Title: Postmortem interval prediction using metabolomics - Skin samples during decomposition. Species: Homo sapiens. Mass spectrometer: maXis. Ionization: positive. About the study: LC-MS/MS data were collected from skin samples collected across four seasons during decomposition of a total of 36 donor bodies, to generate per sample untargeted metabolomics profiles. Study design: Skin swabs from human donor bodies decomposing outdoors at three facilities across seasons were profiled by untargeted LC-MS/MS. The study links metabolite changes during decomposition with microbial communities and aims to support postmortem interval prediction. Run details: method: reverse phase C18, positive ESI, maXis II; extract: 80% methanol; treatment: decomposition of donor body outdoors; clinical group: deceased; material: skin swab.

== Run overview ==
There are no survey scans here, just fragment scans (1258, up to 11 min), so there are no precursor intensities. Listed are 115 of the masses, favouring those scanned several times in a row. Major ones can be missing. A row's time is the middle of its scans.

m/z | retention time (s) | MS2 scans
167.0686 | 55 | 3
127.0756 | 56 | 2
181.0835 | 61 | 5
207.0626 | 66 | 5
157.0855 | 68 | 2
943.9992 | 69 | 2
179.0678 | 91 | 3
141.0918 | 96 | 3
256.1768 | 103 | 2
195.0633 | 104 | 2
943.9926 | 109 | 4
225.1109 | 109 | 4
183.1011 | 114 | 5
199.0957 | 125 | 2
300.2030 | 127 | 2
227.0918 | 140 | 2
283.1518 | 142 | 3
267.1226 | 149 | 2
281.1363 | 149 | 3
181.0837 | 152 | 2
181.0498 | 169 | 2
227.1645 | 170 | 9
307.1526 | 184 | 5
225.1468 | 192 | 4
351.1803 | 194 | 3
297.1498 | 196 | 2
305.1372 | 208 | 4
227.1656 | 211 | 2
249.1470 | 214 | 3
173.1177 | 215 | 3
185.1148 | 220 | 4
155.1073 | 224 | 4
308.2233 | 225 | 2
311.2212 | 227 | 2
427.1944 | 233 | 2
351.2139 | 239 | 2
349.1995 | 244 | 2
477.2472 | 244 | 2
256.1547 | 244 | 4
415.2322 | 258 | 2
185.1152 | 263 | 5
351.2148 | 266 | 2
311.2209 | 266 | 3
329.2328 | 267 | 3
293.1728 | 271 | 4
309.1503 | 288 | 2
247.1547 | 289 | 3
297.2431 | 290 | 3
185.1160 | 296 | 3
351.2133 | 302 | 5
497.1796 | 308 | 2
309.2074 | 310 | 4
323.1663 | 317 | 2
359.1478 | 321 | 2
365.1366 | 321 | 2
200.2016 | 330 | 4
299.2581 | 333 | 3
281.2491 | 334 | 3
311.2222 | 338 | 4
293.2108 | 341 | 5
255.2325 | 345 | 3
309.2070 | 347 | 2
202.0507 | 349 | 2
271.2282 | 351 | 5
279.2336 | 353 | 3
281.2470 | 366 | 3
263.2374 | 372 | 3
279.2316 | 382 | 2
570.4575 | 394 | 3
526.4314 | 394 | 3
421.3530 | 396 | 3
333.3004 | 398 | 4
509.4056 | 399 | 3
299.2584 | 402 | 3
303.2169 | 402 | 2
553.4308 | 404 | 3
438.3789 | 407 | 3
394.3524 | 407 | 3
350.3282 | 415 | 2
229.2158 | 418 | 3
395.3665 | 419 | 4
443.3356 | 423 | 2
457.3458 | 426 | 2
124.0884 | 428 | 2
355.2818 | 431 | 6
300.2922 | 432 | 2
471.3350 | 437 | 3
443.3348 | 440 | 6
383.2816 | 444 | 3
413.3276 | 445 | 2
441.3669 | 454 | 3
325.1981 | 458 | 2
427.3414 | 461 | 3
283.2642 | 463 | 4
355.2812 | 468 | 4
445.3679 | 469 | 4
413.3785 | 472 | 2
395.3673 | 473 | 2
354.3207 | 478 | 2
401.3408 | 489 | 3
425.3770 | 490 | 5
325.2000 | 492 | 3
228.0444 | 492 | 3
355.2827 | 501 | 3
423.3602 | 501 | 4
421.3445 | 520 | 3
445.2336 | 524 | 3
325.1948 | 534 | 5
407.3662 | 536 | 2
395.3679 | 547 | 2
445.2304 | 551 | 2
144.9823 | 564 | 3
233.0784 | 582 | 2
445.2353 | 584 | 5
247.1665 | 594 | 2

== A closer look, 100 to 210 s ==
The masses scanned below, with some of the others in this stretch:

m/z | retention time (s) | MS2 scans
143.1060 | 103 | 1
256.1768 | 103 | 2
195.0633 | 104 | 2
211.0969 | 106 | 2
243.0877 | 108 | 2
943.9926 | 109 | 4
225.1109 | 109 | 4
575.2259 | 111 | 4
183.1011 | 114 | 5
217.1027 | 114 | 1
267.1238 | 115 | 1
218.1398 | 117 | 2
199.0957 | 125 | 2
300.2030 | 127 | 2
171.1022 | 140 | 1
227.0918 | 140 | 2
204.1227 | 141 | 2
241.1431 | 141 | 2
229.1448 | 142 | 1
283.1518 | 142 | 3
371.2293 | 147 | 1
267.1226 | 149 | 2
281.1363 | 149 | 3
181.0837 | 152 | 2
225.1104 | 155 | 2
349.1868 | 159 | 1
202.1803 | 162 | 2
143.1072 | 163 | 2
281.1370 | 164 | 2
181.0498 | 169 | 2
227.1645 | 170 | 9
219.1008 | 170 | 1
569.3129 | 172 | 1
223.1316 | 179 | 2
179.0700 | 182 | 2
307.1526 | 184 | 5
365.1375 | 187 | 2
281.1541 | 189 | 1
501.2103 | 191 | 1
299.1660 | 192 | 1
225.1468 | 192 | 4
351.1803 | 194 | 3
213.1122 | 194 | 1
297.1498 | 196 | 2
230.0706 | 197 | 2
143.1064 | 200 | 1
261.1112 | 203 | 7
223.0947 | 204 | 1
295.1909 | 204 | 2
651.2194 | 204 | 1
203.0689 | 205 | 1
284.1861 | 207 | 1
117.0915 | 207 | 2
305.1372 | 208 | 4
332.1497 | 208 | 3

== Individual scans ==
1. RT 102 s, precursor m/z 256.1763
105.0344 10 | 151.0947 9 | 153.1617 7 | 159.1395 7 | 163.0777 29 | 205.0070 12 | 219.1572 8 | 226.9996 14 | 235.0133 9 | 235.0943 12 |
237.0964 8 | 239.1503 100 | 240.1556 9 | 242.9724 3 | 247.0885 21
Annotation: [M+NH4]+ of C10H22O6, probably pentaethylene glycol, OCCOCCOCCOCCOCCO. A better scan would help confirm this. Confidence 0.78.
Possible structures for C10H22O6 [M+NH4]+ (probability): pentaethylene glycol, OCCOCCOCCOCCOCCO, p=78%; not listed, p=22%
Assigned peaks: 105.0344 = C7H5O+; 159.1395 = C9H19O2+; 239.1503 = C10H23O6+ loss of NH3

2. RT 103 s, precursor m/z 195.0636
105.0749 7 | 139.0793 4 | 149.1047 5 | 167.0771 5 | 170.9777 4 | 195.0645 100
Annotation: Best ion formula, uncertain: C10H11O4+. A better scan would help confirm this.

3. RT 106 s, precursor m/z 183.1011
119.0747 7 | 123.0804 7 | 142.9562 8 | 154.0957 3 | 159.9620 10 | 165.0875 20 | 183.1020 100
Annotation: Ion formula C10H15O3+; adduct and structure open. A better scan would help confirm this.

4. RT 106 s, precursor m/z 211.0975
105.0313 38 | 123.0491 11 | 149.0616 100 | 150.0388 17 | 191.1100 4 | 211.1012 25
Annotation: [M+H]+ of C11H14O4; best candidate, uncertain: 2-(2-Hydroxyethoxy)ethyl benzoate, O=C(OCCOCCO)c1ccccc1. A better scan would help confirm this. Confidence 0.70.
Possible structures for C11H14O4 [M+H]+ (probability): 2-(2-Hydroxyethoxy)ethyl benzoate, O=C(OCCOCCO)c1ccccc1, p=70%; not listed, p=30%
Assigned peaks: 149.0616 = C9H9O2+ loss of C2H6O2

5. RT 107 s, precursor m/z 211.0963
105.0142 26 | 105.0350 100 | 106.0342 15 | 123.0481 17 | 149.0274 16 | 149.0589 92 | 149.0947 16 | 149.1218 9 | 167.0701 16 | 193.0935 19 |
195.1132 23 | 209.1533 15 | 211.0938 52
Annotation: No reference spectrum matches. Tentative formulas, best first: C11H15O4+ 0.64. The first would be C11H14O4 as [M+H]+. Under C11H15O4+: fragment formulas: 167.0701 C9H11O3+, 149.0947 C10H13O+, 149.0589 C9H9O2+, 105.0350 C7H5O+.

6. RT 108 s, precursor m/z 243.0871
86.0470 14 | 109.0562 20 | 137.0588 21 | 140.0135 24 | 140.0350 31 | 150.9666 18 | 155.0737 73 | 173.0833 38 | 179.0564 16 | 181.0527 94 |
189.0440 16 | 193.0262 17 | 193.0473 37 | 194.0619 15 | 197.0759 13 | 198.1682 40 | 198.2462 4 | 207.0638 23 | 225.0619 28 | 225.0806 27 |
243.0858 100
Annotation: Best ion formula, uncertain: C11H15O6+. A better scan would help confirm this. Some main peaks are unassigned, so the spectrum may be mixed.

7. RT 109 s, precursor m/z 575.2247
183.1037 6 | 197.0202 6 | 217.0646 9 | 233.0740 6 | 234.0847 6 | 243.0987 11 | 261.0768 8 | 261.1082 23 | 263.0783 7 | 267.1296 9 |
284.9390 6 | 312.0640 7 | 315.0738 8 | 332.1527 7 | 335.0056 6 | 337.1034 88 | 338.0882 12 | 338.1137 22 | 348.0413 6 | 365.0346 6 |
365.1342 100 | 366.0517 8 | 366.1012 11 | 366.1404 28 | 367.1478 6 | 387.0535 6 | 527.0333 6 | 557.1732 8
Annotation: C31H36NaO9+; most likely C31H36O9 as [M+Na]+. No structure assigned. Confidence 0.74.
Assigned peaks: 183.1037 = C10H15O3+; 197.0202 = C10H6NaO3+; 243.0987 = C13H16NaO3+; 261.0768 = C14H13O5+; 261.1082 = C13H18NaO4+; 263.0783 = C10H15O8+; 315.0738 = C13H15O9+; 337.1034 = C18H18NaO5+; 365.1342 = C20H22NaO5+; 367.1478 = C20H24NaO5+

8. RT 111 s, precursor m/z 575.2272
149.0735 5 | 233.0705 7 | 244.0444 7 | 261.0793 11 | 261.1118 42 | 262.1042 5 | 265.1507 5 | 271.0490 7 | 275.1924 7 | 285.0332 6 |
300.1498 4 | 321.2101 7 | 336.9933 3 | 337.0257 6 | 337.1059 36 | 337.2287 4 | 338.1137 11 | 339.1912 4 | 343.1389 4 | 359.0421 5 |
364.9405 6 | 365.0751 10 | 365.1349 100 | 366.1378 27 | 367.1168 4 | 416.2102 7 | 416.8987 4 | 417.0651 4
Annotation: C31H36NaO9+; most likely C31H36O9 as [M+Na]+. No structure assigned. Confidence 0.74.
Assigned peaks: 339.1912 = C20H28NaO3+; 359.0421 = C17H11O9+

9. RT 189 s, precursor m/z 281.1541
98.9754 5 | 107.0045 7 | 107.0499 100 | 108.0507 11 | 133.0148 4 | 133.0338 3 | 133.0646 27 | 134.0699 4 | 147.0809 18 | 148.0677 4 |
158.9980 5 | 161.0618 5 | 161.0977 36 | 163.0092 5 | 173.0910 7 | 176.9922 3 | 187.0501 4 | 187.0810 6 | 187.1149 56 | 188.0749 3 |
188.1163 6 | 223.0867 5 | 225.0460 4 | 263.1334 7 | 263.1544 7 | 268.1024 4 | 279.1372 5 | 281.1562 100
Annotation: Best ion formula, uncertain: C19H21O2+. Confidence 0.70.
Possible structures (probability): 4-[7-(4-hydroxyphenyl)hepta-1,6-dienyl]phenol, Oc1ccc(C=CCCCC=Cc2ccc(O)cc2)cc1 as [M+H]+, p=19%; 1,7-bis(4-hydroxyphenyl)-(6E)-6-hepten-3-ol, Oc1ccc(C=CCCC(O)CCc2ccc(O)cc2)cc1 as [M+H-H2O]+, p=11%; not listed, p=70%
Assigned peaks: 107.0499 = C7H7O+ loss of C12H14O; 133.0646 = C9H9O+ loss of C10H12O; 147.0809 = C10H11O+ loss of C9H10O; 161.0977 = C11H13O+ loss of C8H8O; 281.1562 = precursor

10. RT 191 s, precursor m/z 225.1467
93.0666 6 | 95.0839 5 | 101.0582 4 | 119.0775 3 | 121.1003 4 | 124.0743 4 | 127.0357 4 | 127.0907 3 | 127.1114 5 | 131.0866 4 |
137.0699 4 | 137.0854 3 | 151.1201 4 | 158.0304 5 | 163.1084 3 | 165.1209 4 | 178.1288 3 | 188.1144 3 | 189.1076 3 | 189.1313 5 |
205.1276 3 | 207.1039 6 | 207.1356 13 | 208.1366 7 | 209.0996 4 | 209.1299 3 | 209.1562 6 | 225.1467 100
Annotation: Ion formula C13H21O3+; adduct and structure open. A better scan would help confirm this.

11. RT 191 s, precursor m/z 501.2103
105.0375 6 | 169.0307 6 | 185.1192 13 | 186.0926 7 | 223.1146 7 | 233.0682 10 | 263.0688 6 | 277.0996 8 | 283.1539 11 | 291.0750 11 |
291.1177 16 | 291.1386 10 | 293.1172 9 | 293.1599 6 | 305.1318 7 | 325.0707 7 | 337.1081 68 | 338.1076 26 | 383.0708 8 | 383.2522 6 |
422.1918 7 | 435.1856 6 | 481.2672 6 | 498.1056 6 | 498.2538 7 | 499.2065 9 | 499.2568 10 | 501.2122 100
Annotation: Best ion formula, uncertain: C25H34NaO9+. Another ion of the same compound would help confirm this. Confidence 0.74.
Assigned peaks: 185.1192 = C10H17O3+; 233.0682 = C9H13O7+; 291.1177 = C14H20NaO5+; 293.1172 = C17H18NaO3+; 293.1599 = C13H25O7+; 325.0707 = C16H14NaO6+ loss of C9H20O3; 337.1081 = C18H18NaO5+ loss of C7H16O4

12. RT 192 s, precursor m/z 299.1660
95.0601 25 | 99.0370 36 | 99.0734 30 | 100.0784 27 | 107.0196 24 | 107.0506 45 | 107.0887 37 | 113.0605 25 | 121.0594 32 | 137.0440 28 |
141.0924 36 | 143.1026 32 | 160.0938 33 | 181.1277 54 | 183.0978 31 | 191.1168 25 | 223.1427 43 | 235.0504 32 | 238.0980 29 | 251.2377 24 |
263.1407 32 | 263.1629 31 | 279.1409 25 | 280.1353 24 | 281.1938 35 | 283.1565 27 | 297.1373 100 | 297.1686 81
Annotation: Best ion formula, uncertain: C19H23O3+. A better scan would help confirm this. Some main peaks are unassigned, so the spectrum may be mixed.

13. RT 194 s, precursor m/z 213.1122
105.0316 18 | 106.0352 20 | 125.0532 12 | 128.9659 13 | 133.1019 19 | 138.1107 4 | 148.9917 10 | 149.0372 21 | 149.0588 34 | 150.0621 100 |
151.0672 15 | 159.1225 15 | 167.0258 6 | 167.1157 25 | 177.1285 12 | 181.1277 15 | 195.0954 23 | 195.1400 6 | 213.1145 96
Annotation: Ion formula C11H17O4+; adduct and structure open. A better scan would help confirm this. Some main peaks are unassigned, so the spectrum may be mixed.

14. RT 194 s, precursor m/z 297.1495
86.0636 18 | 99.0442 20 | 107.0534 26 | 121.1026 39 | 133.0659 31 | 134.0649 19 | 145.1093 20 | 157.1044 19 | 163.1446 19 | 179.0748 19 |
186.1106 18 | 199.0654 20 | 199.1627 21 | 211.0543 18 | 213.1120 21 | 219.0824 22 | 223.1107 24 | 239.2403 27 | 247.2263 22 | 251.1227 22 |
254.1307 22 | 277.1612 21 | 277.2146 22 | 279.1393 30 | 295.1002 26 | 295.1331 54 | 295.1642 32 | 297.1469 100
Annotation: Ion formula C19H21O3+; adduct and structure open. A better scan would help confirm this. Some main peaks are unassigned, so the spectrum may be mixed.

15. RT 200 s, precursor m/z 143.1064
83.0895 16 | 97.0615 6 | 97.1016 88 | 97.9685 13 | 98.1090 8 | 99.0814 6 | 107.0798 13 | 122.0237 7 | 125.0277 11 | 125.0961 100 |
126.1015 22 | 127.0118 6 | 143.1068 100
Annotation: C8H15O2+; most likely C8H14O2 as [M+H]+. No structure assigned. A better scan would help confirm this. Confidence 0.91.
Possible structures for C8H14O2 [M+H]+ (probability): CCCC1CCCC(=O)O1, p=34%; gamma-Octanolactone, CCCCC1CCC(=O)O1, p=11%; not listed, p=55%
Assigned peaks: 97.1016 = C7H13+ loss of CH2O2; 99.0814 = C6H11O+ loss of C2H4O; 125.0961 = C8H13O+ loss of H2O; 143.1068 = precursor

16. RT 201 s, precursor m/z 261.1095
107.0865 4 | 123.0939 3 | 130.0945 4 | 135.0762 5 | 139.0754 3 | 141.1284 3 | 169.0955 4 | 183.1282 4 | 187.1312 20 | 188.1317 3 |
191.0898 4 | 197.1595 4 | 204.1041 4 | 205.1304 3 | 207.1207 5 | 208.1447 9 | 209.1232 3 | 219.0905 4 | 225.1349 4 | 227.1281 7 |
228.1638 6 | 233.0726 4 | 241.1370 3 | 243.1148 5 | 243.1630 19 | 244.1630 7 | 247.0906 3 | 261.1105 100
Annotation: Best ion formula, uncertain: C13H18NaO4+. Another ion of the same compound would help confirm this.

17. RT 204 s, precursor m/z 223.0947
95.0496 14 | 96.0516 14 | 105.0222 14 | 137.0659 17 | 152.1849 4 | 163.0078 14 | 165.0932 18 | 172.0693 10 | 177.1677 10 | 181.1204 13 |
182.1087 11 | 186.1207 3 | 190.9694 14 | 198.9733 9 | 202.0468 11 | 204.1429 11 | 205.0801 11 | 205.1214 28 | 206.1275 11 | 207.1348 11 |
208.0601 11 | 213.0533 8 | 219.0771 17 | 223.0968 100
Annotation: Best ion formula, uncertain: C12H15O4+. A better scan would help confirm this. Some main peaks are unassigned, so the spectrum may be mixed.

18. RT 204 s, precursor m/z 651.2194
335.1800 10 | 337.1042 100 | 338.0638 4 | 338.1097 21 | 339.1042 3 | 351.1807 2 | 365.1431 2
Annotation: Best ion formula, uncertain: C36H36NaO10+. A better scan would help confirm this. Confidence 0.82.

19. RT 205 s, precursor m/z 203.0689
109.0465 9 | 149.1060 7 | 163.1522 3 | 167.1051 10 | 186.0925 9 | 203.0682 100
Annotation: Best ion formula, uncertain: C10H12NaO3+. Another ion of the same compound would help confirm this.

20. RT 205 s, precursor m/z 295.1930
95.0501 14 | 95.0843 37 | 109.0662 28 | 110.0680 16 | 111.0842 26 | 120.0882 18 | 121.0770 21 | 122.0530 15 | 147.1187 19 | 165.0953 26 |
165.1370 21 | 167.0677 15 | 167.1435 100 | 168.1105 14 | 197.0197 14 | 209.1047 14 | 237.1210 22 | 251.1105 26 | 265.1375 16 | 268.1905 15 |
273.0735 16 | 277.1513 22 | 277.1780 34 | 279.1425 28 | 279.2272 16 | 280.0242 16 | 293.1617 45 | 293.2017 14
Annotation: Best ion formula, uncertain: C17H27O4+. A better scan would help confirm this.

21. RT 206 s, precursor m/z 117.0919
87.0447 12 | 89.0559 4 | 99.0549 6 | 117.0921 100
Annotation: C6H13O2+; most likely C6H12O2 as [M+H]+. No structure assigned. A better scan would help confirm this. Confidence 0.78.
Possible structures for C6H12O2 [M+H]+ (probability): ethyl butanoate, CCCC(=O)OCC, p=28%; Ethyl isobutyrate, CCOC(=O)C(C)C, p=12%; Butyl acetate, CCCCOC(C)=O, p=9%; not listed, p=51%
Assigned peaks: 87.0447 = C4H7O2+ loss of C2H6; 117.0921 = precursor

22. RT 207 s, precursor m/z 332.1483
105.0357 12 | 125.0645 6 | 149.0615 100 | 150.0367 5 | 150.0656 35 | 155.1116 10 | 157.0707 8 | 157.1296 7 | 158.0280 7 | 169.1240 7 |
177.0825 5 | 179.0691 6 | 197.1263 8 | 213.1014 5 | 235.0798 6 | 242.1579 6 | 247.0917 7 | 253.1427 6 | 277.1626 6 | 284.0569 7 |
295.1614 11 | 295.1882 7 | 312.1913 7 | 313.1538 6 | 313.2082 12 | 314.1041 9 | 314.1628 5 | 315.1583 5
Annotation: Best ion formula, uncertain: C18H22NO5+. Confidence 0.59.
Assigned peaks: 149.0615 = C9H9O2+ loss of C9H13NO3; 169.1240 = C10H17O2+ loss of C8H5NO3; 179.0691 = C10H11O3+ loss of C8H11NO2

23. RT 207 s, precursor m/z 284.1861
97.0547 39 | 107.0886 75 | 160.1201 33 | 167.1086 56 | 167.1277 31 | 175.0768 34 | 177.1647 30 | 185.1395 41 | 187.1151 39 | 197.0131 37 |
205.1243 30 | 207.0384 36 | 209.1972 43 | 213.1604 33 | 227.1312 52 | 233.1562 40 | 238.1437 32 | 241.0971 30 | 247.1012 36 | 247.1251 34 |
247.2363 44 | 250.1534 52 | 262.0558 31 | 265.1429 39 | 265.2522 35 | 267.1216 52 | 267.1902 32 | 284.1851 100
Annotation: Best ion formula, uncertain: C15H26NO4+. A better scan would help confirm this.

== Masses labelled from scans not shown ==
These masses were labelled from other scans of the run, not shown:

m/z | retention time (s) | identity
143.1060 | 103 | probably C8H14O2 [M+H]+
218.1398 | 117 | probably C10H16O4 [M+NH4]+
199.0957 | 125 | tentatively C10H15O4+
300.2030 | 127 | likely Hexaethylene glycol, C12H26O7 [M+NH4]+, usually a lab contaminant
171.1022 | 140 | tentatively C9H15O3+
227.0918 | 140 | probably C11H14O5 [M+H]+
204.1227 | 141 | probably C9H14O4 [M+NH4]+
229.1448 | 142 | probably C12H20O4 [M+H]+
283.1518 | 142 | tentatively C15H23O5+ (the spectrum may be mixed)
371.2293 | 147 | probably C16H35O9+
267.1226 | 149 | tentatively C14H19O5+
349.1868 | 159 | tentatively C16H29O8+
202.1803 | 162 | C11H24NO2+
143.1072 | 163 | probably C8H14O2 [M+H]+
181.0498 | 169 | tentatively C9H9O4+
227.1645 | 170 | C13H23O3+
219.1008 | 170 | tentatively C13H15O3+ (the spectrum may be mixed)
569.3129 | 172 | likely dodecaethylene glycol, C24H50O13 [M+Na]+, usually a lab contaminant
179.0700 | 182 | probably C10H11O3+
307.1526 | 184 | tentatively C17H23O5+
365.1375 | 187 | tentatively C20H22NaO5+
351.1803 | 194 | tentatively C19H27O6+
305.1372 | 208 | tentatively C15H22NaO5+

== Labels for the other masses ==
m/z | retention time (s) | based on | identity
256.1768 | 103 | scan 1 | likely pentaethylene glycol, C10H22O6 [M+NH4]+, usually a lab contaminant
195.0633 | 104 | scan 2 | tentatively C10H11O4+
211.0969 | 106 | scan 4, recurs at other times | tentatively 2-(2-Hydroxyethoxy)ethyl benzoate, C11H14O4 [M+H]+, usually a lab contaminant (perhaps background, or a peak's tail)
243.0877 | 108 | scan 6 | tentatively C11H15O6+ (the spectrum may be mixed)
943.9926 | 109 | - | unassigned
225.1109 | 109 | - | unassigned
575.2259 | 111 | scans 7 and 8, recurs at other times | probably C31H36O9 [M+Na]+ (perhaps background, or a peak's tail)
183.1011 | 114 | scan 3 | probably C10H15O3+
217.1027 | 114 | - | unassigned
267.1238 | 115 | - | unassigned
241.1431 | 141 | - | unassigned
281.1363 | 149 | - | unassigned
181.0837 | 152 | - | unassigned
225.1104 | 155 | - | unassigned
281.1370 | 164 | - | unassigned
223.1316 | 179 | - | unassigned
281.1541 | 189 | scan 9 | tentatively C19H21O2+
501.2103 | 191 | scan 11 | tentatively C25H34NaO9+
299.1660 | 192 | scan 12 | tentatively C19H23O3+ (the spectrum may be mixed)
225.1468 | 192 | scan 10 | probably C13H21O3+
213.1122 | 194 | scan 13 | probably C11H17O4+ (the spectrum may be mixed)
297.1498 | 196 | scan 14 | probably C19H21O3+ (the spectrum may be mixed)
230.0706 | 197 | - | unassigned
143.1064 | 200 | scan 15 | probably C8H14O2 [M+H]+
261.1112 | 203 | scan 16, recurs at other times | tentatively C13H18NaO4+ (perhaps background, or a peak's tail)
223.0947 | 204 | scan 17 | tentatively C12H15O4+ (the spectrum may be mixed)
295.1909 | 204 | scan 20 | tentatively C17H27O4+
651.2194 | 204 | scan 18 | tentatively C36H36NaO10+
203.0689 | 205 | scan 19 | tentatively C10H12NaO3+
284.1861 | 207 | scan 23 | tentatively C15H26NO4+
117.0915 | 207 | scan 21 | probably C6H12O2 [M+H]+
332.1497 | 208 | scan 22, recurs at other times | tentatively C18H22NO5+ (perhaps background, or a peak's tail)